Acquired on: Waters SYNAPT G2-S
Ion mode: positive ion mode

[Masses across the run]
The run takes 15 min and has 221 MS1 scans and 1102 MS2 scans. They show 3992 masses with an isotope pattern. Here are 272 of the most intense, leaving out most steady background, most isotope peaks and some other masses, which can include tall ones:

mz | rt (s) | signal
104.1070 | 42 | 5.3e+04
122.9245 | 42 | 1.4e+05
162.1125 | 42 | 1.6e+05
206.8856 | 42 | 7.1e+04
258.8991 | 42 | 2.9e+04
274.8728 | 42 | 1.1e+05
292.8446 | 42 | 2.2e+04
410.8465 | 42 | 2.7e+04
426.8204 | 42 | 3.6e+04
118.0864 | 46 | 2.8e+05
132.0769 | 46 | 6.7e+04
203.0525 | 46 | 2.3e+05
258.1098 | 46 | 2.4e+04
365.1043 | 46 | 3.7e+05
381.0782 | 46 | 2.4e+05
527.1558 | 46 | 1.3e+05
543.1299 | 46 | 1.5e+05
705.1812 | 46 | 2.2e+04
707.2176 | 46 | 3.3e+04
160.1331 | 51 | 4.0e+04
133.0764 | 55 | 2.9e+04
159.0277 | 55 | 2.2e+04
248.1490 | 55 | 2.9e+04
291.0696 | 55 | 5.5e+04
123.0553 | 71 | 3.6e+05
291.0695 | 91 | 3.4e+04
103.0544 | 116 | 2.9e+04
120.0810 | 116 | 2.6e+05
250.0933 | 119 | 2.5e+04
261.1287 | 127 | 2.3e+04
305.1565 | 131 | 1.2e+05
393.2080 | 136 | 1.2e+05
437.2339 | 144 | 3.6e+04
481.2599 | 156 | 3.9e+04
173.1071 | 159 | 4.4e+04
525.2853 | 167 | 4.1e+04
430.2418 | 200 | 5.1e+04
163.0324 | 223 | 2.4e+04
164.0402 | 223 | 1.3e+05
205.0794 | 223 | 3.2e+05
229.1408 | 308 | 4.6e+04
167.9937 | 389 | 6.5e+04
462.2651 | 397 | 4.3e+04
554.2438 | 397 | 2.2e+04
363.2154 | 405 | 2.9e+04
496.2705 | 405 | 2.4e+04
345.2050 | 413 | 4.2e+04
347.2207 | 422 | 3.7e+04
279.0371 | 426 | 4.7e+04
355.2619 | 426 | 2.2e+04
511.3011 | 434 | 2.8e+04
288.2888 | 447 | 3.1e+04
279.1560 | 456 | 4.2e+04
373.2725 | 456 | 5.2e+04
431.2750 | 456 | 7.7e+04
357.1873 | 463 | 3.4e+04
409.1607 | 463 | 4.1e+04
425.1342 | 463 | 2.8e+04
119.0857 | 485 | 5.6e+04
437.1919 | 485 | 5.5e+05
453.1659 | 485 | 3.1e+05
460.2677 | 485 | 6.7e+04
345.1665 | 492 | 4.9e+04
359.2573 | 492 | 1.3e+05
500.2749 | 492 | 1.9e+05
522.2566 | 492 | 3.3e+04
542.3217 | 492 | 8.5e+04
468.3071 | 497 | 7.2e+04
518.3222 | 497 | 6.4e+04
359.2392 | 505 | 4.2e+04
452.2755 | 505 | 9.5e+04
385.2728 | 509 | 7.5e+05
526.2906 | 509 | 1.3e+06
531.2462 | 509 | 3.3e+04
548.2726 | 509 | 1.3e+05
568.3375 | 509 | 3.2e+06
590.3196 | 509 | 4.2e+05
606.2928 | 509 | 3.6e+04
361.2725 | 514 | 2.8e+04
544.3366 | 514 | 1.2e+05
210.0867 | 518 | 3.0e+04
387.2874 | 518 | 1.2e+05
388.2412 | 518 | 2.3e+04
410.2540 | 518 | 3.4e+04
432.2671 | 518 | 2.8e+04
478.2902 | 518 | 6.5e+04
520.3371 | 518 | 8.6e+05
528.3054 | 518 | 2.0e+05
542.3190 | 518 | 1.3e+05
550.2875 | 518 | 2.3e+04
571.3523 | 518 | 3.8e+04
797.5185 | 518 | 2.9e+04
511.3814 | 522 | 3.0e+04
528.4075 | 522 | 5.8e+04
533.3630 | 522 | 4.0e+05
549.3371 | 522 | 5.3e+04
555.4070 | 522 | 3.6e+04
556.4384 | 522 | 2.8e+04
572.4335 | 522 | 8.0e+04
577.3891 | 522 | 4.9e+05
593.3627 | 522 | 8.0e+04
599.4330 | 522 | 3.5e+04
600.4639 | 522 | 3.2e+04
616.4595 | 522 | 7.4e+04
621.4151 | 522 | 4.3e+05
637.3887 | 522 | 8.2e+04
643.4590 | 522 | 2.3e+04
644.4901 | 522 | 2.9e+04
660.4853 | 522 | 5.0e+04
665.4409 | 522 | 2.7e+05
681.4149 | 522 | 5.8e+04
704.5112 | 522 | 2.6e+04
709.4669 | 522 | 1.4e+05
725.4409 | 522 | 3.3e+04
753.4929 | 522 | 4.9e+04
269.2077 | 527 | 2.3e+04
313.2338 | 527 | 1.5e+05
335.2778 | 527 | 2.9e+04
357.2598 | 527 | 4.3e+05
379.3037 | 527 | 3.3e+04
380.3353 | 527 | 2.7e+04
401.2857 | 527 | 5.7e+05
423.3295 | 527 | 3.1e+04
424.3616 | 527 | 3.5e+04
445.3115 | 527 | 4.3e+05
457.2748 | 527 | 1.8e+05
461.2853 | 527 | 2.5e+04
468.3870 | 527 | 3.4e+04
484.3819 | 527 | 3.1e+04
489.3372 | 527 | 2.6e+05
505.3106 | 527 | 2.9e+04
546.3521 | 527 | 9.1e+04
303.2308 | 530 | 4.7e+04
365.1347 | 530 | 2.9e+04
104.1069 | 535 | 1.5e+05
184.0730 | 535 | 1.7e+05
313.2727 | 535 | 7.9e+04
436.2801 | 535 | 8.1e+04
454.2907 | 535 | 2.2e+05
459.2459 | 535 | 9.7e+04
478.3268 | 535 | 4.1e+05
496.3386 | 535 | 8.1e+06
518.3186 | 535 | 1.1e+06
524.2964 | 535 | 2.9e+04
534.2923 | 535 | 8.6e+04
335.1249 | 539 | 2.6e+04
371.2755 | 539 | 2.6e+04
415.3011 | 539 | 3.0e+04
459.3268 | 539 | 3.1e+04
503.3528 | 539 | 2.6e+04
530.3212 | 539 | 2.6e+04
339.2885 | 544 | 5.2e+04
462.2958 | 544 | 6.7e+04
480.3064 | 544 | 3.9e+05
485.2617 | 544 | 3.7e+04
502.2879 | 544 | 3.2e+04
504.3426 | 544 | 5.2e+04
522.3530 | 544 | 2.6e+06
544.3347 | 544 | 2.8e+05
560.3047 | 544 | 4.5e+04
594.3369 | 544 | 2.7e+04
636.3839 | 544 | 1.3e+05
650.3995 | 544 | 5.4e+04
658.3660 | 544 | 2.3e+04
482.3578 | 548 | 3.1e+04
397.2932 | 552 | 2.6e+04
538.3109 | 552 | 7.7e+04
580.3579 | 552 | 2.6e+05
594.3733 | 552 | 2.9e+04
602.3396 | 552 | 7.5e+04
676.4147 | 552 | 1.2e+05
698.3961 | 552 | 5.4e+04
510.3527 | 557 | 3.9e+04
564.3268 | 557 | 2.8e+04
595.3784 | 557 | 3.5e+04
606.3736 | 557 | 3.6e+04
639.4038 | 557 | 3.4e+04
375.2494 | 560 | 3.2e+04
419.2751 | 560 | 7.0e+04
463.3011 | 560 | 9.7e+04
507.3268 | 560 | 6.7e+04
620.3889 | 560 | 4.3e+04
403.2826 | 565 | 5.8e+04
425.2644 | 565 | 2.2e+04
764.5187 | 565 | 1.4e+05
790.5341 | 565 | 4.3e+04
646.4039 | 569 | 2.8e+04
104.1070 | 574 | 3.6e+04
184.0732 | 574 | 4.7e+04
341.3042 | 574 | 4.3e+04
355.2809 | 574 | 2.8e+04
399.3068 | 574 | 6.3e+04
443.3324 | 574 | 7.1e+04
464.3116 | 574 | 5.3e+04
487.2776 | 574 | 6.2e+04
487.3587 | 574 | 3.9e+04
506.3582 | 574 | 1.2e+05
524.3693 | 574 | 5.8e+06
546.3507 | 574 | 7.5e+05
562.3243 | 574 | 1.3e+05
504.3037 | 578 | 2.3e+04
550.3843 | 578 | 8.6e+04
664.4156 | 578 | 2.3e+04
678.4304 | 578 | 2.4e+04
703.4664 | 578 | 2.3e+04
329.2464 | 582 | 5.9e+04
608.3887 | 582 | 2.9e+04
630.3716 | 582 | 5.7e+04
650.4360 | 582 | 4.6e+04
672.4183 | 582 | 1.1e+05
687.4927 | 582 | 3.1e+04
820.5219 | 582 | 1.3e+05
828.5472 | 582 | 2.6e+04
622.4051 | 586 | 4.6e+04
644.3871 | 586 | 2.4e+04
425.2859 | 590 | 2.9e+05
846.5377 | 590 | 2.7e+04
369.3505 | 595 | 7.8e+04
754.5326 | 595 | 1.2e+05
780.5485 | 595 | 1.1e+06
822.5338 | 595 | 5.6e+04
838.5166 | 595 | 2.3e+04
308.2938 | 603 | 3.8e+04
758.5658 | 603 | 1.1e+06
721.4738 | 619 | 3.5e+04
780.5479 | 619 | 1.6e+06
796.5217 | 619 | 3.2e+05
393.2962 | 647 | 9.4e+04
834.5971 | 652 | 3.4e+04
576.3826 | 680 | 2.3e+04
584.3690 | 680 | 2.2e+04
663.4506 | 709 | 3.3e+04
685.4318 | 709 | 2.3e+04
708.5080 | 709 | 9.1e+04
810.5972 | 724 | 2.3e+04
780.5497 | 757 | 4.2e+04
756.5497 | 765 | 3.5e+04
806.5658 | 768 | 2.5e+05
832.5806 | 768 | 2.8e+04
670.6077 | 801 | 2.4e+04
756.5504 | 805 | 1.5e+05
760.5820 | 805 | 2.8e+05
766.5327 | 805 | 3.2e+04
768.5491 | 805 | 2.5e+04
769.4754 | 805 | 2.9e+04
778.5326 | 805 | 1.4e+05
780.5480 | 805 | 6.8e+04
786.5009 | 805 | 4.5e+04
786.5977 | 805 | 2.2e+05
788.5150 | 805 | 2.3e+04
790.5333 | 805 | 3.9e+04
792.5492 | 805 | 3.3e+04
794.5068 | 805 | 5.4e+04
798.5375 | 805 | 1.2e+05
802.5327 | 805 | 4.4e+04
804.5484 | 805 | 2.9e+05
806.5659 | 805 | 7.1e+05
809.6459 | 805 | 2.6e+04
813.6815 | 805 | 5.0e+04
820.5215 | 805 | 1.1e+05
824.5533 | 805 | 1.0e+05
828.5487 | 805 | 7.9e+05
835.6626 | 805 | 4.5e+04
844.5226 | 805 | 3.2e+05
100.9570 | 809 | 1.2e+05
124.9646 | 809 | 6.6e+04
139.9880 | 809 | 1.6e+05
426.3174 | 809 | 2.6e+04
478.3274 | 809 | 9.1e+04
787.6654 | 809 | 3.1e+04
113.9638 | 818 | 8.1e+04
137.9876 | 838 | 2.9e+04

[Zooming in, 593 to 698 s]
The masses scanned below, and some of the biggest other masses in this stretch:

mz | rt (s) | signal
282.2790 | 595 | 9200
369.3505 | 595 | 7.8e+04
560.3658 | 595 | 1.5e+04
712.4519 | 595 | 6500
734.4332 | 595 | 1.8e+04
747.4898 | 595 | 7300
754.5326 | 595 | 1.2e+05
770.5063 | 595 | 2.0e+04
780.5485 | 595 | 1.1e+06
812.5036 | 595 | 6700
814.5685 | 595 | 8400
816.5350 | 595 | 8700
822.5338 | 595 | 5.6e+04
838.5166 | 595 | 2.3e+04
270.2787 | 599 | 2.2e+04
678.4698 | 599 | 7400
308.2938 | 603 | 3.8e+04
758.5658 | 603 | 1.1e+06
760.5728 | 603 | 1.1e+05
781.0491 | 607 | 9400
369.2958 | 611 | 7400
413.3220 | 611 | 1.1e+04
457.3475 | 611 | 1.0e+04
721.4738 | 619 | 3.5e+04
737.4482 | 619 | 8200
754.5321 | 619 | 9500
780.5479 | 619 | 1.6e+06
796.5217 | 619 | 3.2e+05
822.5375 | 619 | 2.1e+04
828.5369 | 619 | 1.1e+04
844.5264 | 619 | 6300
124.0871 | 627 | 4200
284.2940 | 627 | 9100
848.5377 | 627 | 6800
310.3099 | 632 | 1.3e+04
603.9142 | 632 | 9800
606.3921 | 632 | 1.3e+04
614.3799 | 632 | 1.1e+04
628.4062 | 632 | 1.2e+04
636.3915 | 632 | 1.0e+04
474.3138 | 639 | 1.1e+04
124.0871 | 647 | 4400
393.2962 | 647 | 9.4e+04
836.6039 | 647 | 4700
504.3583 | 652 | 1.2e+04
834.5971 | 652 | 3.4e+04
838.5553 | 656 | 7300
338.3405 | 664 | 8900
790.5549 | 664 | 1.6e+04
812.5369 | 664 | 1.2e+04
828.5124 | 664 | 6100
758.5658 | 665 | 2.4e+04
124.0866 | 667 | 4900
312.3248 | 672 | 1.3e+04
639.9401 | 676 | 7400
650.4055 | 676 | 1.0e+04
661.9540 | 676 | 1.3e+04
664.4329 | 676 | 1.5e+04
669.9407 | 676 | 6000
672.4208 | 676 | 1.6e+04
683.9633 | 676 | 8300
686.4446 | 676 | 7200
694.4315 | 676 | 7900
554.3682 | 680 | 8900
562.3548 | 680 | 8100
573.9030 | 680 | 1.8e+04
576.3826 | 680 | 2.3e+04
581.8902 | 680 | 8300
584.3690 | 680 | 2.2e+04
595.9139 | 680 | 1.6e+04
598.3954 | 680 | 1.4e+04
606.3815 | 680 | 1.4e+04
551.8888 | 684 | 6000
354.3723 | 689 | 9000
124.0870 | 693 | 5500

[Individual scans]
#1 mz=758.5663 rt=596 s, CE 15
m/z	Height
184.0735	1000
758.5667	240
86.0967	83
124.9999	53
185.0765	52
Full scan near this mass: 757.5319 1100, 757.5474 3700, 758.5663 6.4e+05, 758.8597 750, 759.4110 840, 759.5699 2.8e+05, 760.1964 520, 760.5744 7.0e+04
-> A weak lead: PC 34:2, C42H80NO8P, [M+H]+. (p = 0.54).
Peak assignments: m/z 86.0967 C5H12N+; m/z 124.9999 C2H6O4P+; m/z 184.0735 C5H15NO4P+; m/z 758.5667 C42H81NO8P+ precursor

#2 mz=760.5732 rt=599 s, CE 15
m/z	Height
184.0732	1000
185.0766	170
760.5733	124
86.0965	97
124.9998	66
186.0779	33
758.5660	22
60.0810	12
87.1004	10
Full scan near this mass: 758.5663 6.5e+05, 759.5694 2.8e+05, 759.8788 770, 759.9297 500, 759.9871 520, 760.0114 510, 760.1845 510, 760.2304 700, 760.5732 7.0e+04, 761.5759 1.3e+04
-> A weak lead: PC 34:2, C42H80NO8P, [M+H]+. What was isolated is the M+2 isotope of that ion. (p = 0.50)

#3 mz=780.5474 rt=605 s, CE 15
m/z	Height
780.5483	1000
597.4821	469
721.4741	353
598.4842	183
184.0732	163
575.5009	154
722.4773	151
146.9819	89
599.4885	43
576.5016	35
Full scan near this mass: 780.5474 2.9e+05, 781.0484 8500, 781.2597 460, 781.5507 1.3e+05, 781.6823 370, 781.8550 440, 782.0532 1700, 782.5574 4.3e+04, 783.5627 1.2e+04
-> A weak lead: PC 34:2, C42H80NO8P, [M+Na]+. (p = 0.60).
Peak assignments: m/z 146.9819 C2H5NaO4P+; m/z 721.4741 C39H71NaO8P+ (C3H9N lost); m/z 780.5483 C42H80NNaO8P+ precursor

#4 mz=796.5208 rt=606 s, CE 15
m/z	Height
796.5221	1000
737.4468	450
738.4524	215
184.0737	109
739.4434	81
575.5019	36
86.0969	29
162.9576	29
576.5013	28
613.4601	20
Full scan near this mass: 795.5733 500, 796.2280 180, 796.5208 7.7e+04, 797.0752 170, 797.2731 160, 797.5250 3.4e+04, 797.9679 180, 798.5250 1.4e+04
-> Ion formula C42H80KNO8P+; adduct and structure open. This ion alone may not settle the call.

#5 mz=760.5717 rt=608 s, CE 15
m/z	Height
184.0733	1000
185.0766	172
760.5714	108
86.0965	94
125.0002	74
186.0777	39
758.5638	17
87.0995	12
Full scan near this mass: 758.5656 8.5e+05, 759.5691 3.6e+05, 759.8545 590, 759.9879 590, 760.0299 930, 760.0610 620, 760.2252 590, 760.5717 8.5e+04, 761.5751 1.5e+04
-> Probably PC 34:2, C42H80NO8P, as [M+H]+. What was isolated is the M+2 isotope of that ion. (p = 0.86)

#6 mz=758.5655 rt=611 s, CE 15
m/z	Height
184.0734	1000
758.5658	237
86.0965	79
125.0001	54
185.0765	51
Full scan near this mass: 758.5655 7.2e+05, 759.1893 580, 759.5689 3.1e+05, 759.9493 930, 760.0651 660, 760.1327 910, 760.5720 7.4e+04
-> [M+H]+ of PC 34:2, C42H80NO8P. (p = 0.99).
Peak assignments: m/z 86.0965 C5H12N+; m/z 125.0001 C2H6O4P+; m/z 184.0734 C5H15NO4P+; m/z 758.5658 C42H81NO8P+ precursor

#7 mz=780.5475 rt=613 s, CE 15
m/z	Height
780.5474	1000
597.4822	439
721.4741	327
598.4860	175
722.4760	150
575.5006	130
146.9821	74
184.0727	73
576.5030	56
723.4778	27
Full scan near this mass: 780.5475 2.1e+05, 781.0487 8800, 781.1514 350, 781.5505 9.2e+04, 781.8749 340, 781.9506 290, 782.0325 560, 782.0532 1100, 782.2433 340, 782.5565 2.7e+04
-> A weak lead: PC 34:2, C42H80NO8P, [M+Na]+. (p = 0.60).
Peak assignments: m/z 146.9821 C2H5NaO4P+; m/z 721.4741 C39H71NaO8P+ (C3H9N lost); m/z 780.5474 C42H80NNaO8P+ precursor

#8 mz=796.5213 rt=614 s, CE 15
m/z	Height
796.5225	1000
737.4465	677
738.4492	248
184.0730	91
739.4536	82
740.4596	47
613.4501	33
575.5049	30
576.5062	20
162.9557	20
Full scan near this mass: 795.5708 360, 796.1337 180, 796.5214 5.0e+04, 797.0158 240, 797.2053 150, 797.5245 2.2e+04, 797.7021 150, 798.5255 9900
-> Appears at about the same time as scan 7, and the two masses fit one molecule, C42H80NO8P, as [M+Na]+ there and [M+K]+ here. The ion is then C42H80KNO8P+.

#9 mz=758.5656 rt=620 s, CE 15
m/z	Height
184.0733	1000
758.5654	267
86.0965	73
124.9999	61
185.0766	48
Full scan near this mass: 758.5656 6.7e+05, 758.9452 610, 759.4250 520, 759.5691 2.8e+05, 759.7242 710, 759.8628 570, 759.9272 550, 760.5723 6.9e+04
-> [M+H]+ of PC 34:2, C42H80NO8P. (p = 0.99).
Peak assignments: m/z 86.0965 C5H12N+; m/z 124.9999 C2H6O4P+; m/z 184.0733 C5H15NO4P+; m/z 758.5654 C42H81NO8P+ precursor

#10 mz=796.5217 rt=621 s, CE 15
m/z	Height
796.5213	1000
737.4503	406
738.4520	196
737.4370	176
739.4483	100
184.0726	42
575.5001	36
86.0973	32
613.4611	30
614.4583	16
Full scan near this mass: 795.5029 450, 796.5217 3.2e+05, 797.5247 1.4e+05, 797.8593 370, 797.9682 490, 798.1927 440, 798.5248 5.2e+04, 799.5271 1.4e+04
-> Appears at about the same time as scan 7, and the two masses fit one molecule, C42H80NO8P, as [M+Na]+ there and [M+K]+ here. [M+K]+ of PC 34:2, C42H80NO8P. This ion alone may not settle the call. (p = 0.90).
Peak assignments: m/z 86.0973 C5H12N+; m/z 737.4503 C39H71KO8P+ (C3H9N lost); m/z 796.5213 C42H80KNO8P+ precursor

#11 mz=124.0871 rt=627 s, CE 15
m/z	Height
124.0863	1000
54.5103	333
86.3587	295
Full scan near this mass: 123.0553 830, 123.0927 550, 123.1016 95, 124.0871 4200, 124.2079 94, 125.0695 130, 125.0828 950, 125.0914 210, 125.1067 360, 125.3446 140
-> Ion formula C6H10N3+; adduct and structure open. A better scan would help confirm this.

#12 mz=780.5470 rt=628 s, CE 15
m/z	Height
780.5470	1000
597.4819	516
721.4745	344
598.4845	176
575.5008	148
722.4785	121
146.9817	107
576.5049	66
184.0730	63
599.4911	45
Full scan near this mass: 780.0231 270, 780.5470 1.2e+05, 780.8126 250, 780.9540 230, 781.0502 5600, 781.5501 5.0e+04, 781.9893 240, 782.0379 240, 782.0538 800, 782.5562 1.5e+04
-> Elutes with scan 10, and together they fit one molecule, C42H80NO8P, as [M+K]+ there and [M+Na]+ here. So this ion is probably C42H80NNaO8P+.
Peak assignments: m/z 146.9817 C2H5NaO4P+; m/z 721.4745 C39H71NaO8P+ (C3H9N lost); m/z 780.5470 C42H80NNaO8P+ precursor

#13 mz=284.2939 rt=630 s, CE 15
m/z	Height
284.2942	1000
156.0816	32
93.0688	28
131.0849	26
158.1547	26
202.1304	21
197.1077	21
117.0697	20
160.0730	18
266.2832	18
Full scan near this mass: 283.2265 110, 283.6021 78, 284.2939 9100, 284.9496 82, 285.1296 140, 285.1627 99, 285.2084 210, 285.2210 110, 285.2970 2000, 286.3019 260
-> Best ion formula, uncertain: C18H38NO+.

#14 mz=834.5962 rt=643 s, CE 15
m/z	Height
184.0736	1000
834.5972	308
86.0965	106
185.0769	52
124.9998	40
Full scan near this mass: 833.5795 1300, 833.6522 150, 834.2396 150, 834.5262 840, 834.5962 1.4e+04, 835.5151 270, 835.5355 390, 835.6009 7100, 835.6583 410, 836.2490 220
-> [M+H]+ of PC 40:6, C48H84NO8P. (p = 0.98).
Peak assignments: m/z 86.0965 C5H12N+; m/z 124.9998 C2H6O4P+; m/z 184.0736 C5H15NO4P+; m/z 834.5972 C48H85NO8P+ precursor

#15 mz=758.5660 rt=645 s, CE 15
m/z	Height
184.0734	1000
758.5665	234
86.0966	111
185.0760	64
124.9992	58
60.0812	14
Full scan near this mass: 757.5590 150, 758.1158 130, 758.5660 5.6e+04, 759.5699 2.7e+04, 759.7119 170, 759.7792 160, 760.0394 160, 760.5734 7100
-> [M+H]+ of PC 34:2, C42H80NO8P (rule-based lipid annotation).
Peak assignments: m/z 86.0966 C5H12N+; m/z 124.9992 C2H6O4P+; m/z 184.0734 C5H15NO4P+; m/z 758.5665 C42H81NO8P+ precursor

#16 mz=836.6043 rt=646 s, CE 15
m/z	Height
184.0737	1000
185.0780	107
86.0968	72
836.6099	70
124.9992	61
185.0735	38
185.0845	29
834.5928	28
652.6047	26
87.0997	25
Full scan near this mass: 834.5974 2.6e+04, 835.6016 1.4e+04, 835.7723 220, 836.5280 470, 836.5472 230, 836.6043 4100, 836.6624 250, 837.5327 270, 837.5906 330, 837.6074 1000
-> Probably PC 40:6, C48H84NO8P, as [M+H]+. What was isolated is the M+2 isotope of that ion. (p = 0.84)

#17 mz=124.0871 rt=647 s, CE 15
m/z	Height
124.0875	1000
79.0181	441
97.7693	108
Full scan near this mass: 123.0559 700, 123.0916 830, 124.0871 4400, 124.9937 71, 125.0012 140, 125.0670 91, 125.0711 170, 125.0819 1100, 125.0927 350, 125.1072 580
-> Ion formula C6H10N3+; adduct and structure open. A better scan would help confirm this.

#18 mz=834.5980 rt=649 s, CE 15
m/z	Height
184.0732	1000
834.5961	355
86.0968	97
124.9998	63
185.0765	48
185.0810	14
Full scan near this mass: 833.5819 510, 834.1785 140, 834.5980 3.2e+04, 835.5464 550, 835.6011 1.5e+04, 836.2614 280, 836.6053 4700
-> Fragments are those of a phosphatidylcholine. Mass fits PC 40:6, C48H84NO8P, as [M+H]+.
Peak assignments: m/z 86.0968 C5H12N+; m/z 124.9998 C2H6O4P+; m/z 184.0732 C5H15NO4P+; m/z 834.5961 C48H85NO8P+ precursor

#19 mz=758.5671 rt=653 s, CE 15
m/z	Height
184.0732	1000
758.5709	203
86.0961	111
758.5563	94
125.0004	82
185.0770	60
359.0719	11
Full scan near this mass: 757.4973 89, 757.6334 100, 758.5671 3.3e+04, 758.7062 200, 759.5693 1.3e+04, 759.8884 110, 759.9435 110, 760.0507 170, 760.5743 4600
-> Fragments are those of a phosphatidylcholine. Mass fits PC 34:2, C42H80NO8P, as [M+H]+.
Peak assignments: m/z 86.0961 C5H12N+; m/z 125.0004 C2H6O4P+; m/z 184.0732 C5H15NO4P+; m/z 758.5709 C42H81NO8P+ precursor

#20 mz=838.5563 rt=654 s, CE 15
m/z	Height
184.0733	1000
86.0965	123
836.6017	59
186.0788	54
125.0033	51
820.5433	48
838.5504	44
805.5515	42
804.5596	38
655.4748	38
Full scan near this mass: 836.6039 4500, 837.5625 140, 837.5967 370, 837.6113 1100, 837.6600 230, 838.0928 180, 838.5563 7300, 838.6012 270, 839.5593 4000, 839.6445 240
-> Ion formula C46H81NO10P+; adduct and structure open. (p = 0.97). Class: Glycerophospholipids.
Peak assignments: m/z 86.0965 C5H12N+; m/z 184.0733 C5H15NO4P+; m/z 838.5504 C46H81NO10P+ precursor

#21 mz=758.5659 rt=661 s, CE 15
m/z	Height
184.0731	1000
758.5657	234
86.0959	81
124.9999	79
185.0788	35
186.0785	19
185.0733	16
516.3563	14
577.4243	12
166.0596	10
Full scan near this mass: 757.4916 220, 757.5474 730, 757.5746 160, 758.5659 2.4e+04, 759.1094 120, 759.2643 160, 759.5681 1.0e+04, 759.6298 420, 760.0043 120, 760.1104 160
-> PC 34:2, C42H80NO8P, [M+H]+; phosphatidylcholine by its class-specific fragments.
Peak assignments: m/z 86.0959 C5H12N+; m/z 124.9999 C2H6O4P+; m/z 184.0731 C5H15NO4P+; m/z 758.5657 C42H81NO8P+ precursor

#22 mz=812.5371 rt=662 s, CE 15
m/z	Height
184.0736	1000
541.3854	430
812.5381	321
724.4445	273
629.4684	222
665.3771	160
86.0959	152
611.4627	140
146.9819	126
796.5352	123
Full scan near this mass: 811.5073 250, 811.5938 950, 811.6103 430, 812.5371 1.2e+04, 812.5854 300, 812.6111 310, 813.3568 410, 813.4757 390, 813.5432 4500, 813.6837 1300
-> Ion formula C42H80NNaO10P+; adduct and structure open. (p = 0.92). Class: Glycerophospholipids. This ion alone may not settle the call.
Peak assignments: m/z 86.0959 C5H12N+; m/z 146.9819 C2H5NaO4P+; m/z 812.5381 C42H80NNaO10P+ precursor

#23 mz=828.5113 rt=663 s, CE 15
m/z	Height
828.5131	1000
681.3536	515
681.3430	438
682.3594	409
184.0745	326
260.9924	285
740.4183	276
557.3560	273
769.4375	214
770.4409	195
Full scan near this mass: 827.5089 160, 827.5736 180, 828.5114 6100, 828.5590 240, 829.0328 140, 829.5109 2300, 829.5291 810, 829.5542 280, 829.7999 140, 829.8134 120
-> Appears at about the same time as scan 22, and together they fit one molecule, C42H80NO10P, as [M+Na]+ there and [M+K]+ here. That would make the ion C42H80KNO10P+.
Peak assignments: m/z 260.9924 C7H11KO6P+; m/z 682.3594 C34H60KO9P+•; m/z 769.4375 C39H71KO10P+ (C3H9N lost); m/z 770.4409 C38H70KNO10P+ (C4H10 lost); m/z 828.5131 C42H80KNO10P+ precursor

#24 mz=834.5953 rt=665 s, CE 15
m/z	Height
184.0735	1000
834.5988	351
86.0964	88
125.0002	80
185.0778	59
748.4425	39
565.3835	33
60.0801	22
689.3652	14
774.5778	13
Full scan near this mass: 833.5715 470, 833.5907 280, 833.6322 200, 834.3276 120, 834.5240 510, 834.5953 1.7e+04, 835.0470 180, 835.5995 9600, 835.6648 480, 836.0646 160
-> Fragments are those of a phosphatidylcholine. Mass fits PC 40:6, C48H84NO8P, as [M+H]+.
Peak assignments: m/z 86.0964 C5H12N+; m/z 125.0002 C2H6O4P+; m/z 184.0735 C5H15NO4P+; m/z 834.5988 C48H85NO8P+ precursor

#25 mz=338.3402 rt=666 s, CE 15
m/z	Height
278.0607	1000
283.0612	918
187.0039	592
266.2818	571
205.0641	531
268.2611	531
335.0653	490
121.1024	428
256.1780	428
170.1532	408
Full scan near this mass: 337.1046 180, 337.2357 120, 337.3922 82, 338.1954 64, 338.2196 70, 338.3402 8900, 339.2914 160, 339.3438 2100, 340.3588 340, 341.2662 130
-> Ion formula C22H44NO+; adduct and structure open. A better scan would help confirm this. Some main peaks are unassigned, so the spectrum may be mixed.

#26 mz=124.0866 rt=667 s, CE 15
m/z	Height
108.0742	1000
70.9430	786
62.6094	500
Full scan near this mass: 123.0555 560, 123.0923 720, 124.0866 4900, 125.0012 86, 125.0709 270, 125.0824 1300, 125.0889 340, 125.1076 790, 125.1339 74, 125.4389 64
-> Best ion formula, uncertain: C6H10N3+. A better scan would help confirm this. Some main peaks are unassigned, so the spectrum may be mixed.

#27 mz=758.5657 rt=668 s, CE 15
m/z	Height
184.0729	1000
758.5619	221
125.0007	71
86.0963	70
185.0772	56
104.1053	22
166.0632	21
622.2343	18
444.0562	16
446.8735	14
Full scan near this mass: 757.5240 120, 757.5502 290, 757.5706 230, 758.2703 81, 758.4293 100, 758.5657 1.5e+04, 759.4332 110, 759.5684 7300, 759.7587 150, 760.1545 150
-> Lipid: PC 34:2 (C42H80NO8P, [M+H]+).
Peak assignments: m/z 86.0963 C5H12N+; m/z 125.0007 C2H6O4P+; m/z 184.0729 C5H15NO4P+; m/z 758.5619 C42H81NO8P+ precursor

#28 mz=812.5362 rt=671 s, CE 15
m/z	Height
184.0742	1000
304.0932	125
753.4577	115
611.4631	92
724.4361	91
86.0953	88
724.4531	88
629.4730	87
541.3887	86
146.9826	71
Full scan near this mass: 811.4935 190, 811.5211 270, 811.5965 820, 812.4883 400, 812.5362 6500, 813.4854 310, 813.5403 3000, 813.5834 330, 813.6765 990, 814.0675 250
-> Ion formula C42H80NNaO10P+; adduct and structure open. (p = 0.92). Class: Glycerophospholipids. This ion alone may not settle the call.
Peak assignments: m/z 146.9826 C2H5NaO4P+; m/z 724.4531 C37H68NNaO9P+ (C5H12O lost)

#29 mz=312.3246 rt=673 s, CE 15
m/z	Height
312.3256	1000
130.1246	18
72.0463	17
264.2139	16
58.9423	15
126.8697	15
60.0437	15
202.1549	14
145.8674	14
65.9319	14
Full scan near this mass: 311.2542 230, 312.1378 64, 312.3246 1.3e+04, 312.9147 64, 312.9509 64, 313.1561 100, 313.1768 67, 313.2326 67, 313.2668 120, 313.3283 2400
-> Ion formula C20H42NO+; adduct and structure open. A better scan would help confirm this.

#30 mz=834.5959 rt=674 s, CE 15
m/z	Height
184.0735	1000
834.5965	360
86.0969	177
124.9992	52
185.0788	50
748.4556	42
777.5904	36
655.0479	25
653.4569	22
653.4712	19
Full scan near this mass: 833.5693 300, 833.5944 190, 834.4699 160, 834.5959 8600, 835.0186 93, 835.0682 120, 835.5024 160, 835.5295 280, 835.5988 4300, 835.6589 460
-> Fragments are those of a phosphatidylcholine. Mass fits PC 40:6, C48H84NO8P, as [M+H]+.
Peak assignments: m/z 86.0969 C5H12N+; m/z 124.9992 C2H6O4P+; m/z 184.0735 C5H15NO4P+; m/z 834.5965 C48H85NO8P+ precursor

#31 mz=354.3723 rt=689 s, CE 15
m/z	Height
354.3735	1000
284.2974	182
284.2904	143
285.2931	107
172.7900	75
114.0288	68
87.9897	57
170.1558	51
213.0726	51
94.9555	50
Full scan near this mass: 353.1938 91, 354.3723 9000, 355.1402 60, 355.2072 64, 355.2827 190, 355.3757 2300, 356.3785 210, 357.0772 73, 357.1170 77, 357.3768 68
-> Best ion formula, uncertain: C23H48NO+. A better scan would help confirm this.

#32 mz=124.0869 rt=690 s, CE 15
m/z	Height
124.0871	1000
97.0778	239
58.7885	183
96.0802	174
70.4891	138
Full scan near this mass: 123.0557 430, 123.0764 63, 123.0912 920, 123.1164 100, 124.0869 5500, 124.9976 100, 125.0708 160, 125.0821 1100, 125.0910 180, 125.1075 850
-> Ion formula C6H10N3+; adduct and structure open. A better scan would help confirm this.

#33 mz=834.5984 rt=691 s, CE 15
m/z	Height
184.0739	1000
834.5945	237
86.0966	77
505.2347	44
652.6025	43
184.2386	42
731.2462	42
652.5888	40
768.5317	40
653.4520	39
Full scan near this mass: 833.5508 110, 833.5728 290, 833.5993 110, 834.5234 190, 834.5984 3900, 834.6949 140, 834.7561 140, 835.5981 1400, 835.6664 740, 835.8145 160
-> [M+H]+ of PC 40:6, C48H84NO8P (rule-based lipid annotation). Sum composition; the individual chains are not resolved.
Peak assignments: m/z 86.0966 C5H12N+; m/z 184.0739 C5H15NO4P+; m/z 652.5888 C40H78NO5+ (C8H7O3P lost); m/z 652.6025 C44H78NO2+ (C4H7O6P lost); m/z 834.5945 C48H85NO8P+ precursor

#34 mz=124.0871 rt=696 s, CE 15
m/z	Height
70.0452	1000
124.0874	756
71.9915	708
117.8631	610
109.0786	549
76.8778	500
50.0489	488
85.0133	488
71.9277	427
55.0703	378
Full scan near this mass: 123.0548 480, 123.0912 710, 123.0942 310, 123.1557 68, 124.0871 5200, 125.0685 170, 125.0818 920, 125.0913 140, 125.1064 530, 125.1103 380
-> Ion formula C6H10N3+; adduct and structure open. A better scan would help confirm this. Some main peaks are unassigned, so the spectrum may be mixed.

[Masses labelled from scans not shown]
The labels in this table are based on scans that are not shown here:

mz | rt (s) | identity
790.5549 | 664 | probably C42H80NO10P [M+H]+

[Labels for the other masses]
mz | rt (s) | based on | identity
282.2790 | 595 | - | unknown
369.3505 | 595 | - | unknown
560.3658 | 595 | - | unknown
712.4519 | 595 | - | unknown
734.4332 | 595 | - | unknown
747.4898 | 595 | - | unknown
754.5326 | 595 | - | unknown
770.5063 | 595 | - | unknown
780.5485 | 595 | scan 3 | tentatively PC 34:2, C42H80NO8P [M+Na]+
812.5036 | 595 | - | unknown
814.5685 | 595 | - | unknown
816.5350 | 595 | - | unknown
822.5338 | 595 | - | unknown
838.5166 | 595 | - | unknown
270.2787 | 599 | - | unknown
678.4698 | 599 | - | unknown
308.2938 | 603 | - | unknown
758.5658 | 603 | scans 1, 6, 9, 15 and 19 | PC 34:2, C42H80NO8P [M+H]+
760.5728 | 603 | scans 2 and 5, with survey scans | probably an isotope peak of 758.5658
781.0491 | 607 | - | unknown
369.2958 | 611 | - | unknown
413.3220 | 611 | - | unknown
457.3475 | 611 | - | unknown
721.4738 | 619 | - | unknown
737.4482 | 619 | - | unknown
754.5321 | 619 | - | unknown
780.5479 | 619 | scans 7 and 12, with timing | probably [M+Na]+ of the molecule that gives 796.5217 (likely PC 34:2)
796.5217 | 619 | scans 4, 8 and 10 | likely PC 34:2, C42H80NO8P [M+K]+
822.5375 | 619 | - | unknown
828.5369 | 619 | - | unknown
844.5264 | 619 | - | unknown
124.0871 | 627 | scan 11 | probably C6H10N3+
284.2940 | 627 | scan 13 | tentatively C18H38NO+
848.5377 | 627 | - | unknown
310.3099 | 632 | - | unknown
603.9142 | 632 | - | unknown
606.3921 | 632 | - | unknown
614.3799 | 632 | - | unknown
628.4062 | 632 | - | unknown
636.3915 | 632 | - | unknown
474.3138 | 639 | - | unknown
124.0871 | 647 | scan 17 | probably C6H10N3+
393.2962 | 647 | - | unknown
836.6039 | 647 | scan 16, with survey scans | probably an isotope peak of 834.5971
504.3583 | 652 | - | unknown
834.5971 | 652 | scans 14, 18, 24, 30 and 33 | PC 40:6, C48H84NO8P [M+H]+
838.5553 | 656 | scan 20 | C46H81NO10P+
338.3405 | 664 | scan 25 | probably C22H44NO+ (the spectrum may be mixed)
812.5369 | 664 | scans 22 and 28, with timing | probably [M+Na]+ of the molecule that gives 790.5549 (C42H80NO10P)
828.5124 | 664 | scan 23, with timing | probably [M+K]+ of the molecule that gives 790.5549 (C42H80NO10P)
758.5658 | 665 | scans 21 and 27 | PC 34:2, C42H80NO8P [M+H]+
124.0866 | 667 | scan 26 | tentatively C6H10N3+ (the spectrum may be mixed)
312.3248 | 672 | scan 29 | probably C20H42NO+
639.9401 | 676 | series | probably a PEG-type polymer or detergent, in a series with steps of C2H4O
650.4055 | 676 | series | probably a PEG-type polymer or detergent, in a series with steps of C2H4O
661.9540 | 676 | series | probably a PEG-type polymer or detergent, in a series with steps of C2H4O
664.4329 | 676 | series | probably a PEG-type polymer or detergent, in a series with steps of C2H4O
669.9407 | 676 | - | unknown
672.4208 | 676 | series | probably a PEG-type polymer or detergent, in a series with steps of C2H4O
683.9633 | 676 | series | probably a PEG-type polymer or detergent, in a series with steps of C2H4O
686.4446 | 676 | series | probably a PEG-type polymer or detergent, in a series with steps of C2H4O
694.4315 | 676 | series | probably a PEG-type polymer or detergent, in a series with steps of C2H4O
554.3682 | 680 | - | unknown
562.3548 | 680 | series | probably a PEG-type polymer or detergent, in a series with steps of C2H4O
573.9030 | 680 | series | probably a PEG-type polymer or detergent, in a series with steps of C2H4O
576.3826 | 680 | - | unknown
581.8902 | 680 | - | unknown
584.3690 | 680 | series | probably a PEG-type polymer or detergent, in a series with steps of C2H4O
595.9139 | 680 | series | probably a PEG-type polymer or detergent, in a series with steps of C2H4O
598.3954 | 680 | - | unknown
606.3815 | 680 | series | probably a PEG-type polymer or detergent, in a series with steps of C2H4O
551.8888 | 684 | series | probably a PEG-type polymer or detergent, in a series with steps of C2H4O
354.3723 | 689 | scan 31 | tentatively C23H48NO+
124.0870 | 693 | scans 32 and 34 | probably C6H10N3+

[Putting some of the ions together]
- At 619 s, 2 masses probably come from one molecule, likely PC 34:2 (C42H80NO8P): 796.5217 [M+K]+ and 780.5479 [M+Na]+.
- At 664 s, 3 masses probably come from one molecule, C42H80NO10P: 790.5549 [M+H]+, 812.5369 [M+Na]+ and 828.5124 [M+K]+.